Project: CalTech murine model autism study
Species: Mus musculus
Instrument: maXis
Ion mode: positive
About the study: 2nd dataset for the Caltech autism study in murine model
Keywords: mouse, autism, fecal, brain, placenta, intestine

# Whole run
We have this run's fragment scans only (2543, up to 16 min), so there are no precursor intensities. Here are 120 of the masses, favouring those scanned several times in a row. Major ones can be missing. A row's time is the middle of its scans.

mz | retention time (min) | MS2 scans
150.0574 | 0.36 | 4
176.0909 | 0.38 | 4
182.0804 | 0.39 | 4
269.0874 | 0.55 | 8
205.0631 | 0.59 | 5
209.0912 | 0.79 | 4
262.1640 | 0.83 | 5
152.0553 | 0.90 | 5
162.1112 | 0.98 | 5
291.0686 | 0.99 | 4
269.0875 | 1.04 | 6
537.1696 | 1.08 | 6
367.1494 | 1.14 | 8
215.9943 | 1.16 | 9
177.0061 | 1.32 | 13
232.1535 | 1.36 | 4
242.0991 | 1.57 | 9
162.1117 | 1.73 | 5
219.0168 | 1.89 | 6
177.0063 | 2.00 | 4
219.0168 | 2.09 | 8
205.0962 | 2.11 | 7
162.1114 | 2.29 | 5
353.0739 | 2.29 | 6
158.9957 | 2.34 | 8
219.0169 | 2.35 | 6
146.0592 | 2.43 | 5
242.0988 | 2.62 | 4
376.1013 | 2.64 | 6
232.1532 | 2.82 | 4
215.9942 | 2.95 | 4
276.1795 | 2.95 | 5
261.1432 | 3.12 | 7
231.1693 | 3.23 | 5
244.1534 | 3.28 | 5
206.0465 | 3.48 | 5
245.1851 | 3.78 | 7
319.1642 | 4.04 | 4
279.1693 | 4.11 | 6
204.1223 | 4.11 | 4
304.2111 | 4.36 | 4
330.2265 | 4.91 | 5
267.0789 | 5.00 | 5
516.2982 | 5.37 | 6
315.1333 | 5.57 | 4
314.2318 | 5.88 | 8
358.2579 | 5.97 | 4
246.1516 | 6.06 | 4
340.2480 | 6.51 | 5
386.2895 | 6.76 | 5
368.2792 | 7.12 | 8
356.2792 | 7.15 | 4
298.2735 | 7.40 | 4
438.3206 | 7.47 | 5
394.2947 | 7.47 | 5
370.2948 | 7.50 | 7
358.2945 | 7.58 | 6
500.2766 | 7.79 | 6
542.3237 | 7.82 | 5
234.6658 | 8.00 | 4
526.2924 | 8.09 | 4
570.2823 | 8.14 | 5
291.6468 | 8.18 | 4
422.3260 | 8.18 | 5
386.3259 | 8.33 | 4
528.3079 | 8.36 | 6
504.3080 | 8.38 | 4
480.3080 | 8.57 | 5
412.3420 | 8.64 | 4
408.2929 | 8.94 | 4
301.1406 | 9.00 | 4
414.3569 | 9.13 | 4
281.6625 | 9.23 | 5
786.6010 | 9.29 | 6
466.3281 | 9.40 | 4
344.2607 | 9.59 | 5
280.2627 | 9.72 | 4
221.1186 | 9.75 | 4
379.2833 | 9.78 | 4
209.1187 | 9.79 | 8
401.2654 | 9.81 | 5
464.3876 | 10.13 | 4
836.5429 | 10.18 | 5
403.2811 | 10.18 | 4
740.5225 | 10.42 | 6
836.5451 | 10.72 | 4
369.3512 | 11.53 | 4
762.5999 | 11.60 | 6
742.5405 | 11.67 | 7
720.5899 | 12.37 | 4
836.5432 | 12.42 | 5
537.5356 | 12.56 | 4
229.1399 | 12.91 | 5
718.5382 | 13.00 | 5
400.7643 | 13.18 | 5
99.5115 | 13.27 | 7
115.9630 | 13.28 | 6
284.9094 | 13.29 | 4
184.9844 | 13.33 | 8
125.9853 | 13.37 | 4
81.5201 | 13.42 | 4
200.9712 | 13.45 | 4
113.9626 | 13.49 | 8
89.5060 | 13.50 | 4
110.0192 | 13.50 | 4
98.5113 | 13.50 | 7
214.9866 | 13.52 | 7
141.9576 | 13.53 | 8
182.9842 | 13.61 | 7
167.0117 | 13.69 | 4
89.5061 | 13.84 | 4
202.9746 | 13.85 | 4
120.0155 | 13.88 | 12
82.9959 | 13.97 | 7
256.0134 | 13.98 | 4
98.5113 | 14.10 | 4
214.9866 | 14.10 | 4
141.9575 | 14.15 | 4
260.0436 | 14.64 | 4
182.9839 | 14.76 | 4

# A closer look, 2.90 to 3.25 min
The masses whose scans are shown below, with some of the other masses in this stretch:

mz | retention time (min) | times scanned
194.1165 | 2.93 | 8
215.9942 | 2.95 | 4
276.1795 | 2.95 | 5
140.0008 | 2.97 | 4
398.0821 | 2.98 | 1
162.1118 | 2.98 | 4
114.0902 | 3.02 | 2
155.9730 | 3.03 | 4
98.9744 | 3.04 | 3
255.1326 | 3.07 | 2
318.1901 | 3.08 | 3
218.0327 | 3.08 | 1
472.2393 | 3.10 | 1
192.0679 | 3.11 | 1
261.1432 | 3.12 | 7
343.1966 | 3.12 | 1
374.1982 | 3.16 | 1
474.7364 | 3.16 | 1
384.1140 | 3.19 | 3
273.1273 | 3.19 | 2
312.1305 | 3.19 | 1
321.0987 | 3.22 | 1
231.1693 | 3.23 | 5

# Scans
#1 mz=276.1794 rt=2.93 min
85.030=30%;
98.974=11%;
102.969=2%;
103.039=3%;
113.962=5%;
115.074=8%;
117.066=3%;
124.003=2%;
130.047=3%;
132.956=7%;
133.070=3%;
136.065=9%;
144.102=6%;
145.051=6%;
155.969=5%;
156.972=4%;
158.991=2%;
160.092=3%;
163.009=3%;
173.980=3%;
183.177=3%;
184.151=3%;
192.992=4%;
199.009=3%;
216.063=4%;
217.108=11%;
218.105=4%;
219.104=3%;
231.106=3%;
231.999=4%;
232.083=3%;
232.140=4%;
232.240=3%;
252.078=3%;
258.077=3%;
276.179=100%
Best ion formula, uncertain: C13H26NO5+. This scan alone may not settle the call.

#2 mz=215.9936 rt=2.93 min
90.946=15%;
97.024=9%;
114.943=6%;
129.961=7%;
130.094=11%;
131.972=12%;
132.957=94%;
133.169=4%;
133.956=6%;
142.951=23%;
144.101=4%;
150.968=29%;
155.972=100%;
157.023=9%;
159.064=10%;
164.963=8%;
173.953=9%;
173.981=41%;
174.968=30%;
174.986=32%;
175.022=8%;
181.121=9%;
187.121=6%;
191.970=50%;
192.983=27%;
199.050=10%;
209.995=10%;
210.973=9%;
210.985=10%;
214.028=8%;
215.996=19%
Likely inorganic or metal-containing ion. Estimated probability 0.65.

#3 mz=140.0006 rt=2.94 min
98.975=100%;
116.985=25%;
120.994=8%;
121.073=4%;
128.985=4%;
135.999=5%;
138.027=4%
Likely inorganic or metal-containing ion. Estimated probability 0.80.

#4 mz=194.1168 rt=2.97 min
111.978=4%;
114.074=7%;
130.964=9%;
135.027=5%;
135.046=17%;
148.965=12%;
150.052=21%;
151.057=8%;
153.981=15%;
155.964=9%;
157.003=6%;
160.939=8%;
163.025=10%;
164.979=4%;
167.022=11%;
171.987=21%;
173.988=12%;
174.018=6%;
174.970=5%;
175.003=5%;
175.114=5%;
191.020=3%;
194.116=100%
Best ion formula, uncertain: C11H16NO2+. Some main peaks are unassigned, so the spectrum may be mixed.

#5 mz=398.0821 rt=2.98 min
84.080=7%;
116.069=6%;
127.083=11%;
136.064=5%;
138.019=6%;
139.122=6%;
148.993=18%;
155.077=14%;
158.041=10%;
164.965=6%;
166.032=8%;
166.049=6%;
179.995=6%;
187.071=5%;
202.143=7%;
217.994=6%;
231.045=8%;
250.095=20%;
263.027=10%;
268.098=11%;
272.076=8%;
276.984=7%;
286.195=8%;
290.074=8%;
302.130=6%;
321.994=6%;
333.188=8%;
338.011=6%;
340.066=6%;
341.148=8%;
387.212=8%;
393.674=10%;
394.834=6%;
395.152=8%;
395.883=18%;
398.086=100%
Small ions: 139.122 C8H15N2+, 116.069 C5H10NO2+, 84.080 C5H10N+. No formula scored well. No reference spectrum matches.

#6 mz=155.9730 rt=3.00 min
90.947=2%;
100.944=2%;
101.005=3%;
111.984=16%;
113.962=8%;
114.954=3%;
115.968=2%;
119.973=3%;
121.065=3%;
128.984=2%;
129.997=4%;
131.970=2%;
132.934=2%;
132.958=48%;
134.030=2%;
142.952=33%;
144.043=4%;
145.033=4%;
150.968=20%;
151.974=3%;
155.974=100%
Likely inorganic or metal-containing ion. Estimated probability 0.80.

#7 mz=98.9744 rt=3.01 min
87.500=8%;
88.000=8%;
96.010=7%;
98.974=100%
Best ion formula, uncertain: H3O4S+. Possibly formed in the source.

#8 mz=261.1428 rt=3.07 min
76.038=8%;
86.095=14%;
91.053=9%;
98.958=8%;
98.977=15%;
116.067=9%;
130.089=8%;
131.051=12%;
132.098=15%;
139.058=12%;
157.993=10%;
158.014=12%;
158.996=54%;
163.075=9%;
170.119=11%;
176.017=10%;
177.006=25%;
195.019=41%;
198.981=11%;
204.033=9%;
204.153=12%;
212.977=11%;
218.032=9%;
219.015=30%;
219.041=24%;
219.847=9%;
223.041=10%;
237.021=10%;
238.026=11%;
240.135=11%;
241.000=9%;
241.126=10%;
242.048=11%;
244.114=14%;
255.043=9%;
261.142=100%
Composition C11H21N2O5+; not identified further. This scan alone may not settle the call. Some main peaks are unassigned, so the spectrum may be mixed.

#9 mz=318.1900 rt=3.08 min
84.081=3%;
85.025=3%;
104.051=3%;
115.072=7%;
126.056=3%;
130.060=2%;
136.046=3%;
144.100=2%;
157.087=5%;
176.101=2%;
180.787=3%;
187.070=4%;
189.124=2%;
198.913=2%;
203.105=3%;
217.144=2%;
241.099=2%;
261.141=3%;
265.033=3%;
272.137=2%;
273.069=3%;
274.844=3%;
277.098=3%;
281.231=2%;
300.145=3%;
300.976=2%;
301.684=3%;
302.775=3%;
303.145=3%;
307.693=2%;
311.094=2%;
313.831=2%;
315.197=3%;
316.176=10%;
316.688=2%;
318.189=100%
Best ion formula, uncertain: C15H28NO6+. The call may need more than this one scan.

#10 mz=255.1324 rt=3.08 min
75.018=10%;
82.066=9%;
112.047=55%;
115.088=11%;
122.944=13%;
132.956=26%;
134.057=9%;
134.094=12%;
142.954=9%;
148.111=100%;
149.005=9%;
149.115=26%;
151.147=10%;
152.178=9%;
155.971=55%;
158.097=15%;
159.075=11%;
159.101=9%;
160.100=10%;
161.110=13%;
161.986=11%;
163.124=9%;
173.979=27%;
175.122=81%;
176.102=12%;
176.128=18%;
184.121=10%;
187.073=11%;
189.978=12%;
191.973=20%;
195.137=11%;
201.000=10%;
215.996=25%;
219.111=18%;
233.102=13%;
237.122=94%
[M+H]+ of C12H18N2O4; best candidate, uncertain: pyrraline, NC(CCCCn1c(C=O)ccc1CO)C(=O)O.

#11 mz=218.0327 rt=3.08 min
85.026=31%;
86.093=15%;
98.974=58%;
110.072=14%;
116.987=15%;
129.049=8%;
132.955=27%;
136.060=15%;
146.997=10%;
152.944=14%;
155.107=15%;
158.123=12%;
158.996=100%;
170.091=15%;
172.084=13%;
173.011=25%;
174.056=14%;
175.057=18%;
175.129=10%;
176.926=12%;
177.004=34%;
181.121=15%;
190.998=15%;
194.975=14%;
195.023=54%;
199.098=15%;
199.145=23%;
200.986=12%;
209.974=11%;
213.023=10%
Precursor loses CH3NO to 173.011. No formula scored well. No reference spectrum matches.

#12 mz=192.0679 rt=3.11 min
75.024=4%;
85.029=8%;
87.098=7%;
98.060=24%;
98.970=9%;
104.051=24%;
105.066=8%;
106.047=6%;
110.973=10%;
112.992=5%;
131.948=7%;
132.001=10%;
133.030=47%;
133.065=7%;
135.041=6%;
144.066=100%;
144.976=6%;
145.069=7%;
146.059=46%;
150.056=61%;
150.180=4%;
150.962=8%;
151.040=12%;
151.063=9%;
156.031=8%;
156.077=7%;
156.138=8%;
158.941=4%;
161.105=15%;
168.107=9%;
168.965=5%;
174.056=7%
Composition C7H14NO3S+; not identified further. This scan alone may not settle the call.

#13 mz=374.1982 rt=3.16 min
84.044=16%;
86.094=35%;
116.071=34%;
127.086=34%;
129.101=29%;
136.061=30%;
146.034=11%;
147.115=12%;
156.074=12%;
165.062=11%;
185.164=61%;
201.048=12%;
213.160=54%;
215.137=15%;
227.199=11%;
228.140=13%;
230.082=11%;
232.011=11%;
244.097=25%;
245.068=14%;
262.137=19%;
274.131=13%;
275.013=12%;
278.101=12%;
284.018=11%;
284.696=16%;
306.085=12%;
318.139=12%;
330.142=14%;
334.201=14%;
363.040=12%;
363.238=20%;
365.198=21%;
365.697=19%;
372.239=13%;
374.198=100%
Precursor loses C6H10O4 to 228.140. Small ions: 116.071 C5H10NO2+, 84.044 C4H6NO+. No formula scored well. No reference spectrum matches.

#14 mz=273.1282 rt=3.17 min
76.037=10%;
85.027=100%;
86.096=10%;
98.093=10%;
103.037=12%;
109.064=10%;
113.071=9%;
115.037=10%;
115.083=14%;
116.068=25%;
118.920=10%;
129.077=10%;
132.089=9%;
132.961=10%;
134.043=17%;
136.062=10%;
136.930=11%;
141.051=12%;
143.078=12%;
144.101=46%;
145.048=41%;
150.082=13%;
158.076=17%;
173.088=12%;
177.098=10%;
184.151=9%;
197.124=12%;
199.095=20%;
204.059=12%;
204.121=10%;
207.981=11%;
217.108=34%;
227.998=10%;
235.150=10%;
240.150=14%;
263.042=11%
Small ions: 113.071 C5H9N2O+. No formula scored well. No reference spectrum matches.

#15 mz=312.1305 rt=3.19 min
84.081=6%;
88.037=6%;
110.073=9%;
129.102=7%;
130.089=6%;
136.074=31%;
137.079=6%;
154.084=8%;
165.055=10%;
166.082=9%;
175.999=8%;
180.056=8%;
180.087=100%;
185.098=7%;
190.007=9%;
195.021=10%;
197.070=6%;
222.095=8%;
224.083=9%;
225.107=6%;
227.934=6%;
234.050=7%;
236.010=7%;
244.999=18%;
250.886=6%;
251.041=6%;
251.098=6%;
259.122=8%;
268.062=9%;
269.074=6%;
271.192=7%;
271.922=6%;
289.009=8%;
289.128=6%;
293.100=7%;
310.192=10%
Best ion formula, uncertain: C12H18N5O5+. Estimated probability 0.66.
Chance of each structure for C12H17N5O5 [M+H]+: N2,N2-Dimethylguanosine, CN(C)c1nc2c(ncn2C2OC(CO)C(O)C2O)c(=O)[nH]1 32% | OCCNc1ncnc2c1ncn2C1OC(CO)C(O)C1O 3% | something else 65%
Annotated peaks: 234.050: C10H8N3O4+ | 180.087: C7H10N5O+ | 166.082: C4H12N3O4+ | 136.074: C8H10NO+ | 129.102: C6H13N2O+ | 84.081: C5H10N+

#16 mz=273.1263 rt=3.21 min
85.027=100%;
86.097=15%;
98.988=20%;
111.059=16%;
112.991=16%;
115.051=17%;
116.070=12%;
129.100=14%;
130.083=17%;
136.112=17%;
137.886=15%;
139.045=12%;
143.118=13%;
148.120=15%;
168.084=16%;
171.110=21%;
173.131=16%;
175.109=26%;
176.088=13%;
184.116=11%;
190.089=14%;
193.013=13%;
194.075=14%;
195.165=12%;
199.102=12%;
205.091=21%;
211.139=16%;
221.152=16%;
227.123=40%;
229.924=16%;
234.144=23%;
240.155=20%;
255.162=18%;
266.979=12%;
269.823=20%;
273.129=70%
Small ions: 136.112 C9H14N+, 116.070 C5H10NO2+, 86.097 C5H12N+. No formula scored well. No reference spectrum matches.

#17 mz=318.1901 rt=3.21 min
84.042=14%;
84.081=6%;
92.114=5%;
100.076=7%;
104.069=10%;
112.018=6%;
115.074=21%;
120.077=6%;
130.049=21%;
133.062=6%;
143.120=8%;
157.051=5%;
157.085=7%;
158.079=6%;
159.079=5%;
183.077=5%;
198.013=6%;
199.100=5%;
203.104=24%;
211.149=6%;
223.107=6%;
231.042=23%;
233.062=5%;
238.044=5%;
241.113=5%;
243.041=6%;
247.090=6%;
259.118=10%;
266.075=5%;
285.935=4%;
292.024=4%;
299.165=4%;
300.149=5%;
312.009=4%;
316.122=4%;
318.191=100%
Small ions: 130.049 C5H8NO3+, 100.076 C5H10NO+, 84.081 C5H10N+. No formula scored well. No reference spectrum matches.

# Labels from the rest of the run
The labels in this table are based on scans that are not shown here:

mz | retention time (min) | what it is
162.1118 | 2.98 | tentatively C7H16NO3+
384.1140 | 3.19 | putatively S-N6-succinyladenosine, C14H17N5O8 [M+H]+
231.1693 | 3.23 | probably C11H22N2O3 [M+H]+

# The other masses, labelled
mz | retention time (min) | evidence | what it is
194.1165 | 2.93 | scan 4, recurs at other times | tentatively C11H16NO2+ (the spectrum may be mixed) (perhaps background, or a peak's tail)
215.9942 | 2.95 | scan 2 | probably an inorganic or metal-containing ion
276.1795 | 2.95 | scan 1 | tentatively C13H26NO5+
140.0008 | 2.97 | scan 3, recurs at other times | probably an inorganic or metal-containing ion (perhaps background, or a peak's tail)
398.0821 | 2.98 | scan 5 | no label
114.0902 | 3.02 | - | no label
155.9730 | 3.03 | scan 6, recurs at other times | probably an inorganic or metal-containing ion (perhaps background, or a peak's tail)
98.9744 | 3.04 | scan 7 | tentatively H3O4S+
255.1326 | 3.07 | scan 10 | tentatively pyrraline, C12H18N2O4 [M+H]+
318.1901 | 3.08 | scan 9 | tentatively C15H28NO6+
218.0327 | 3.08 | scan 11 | no label
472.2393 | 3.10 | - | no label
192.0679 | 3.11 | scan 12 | probably C7H14NO3S+
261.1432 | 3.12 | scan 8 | probably C11H21N2O5+ (the spectrum may be mixed)
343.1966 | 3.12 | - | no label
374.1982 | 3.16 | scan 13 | no label
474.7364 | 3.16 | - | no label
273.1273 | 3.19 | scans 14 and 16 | no label
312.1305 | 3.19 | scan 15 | tentatively C12H18N5O5+
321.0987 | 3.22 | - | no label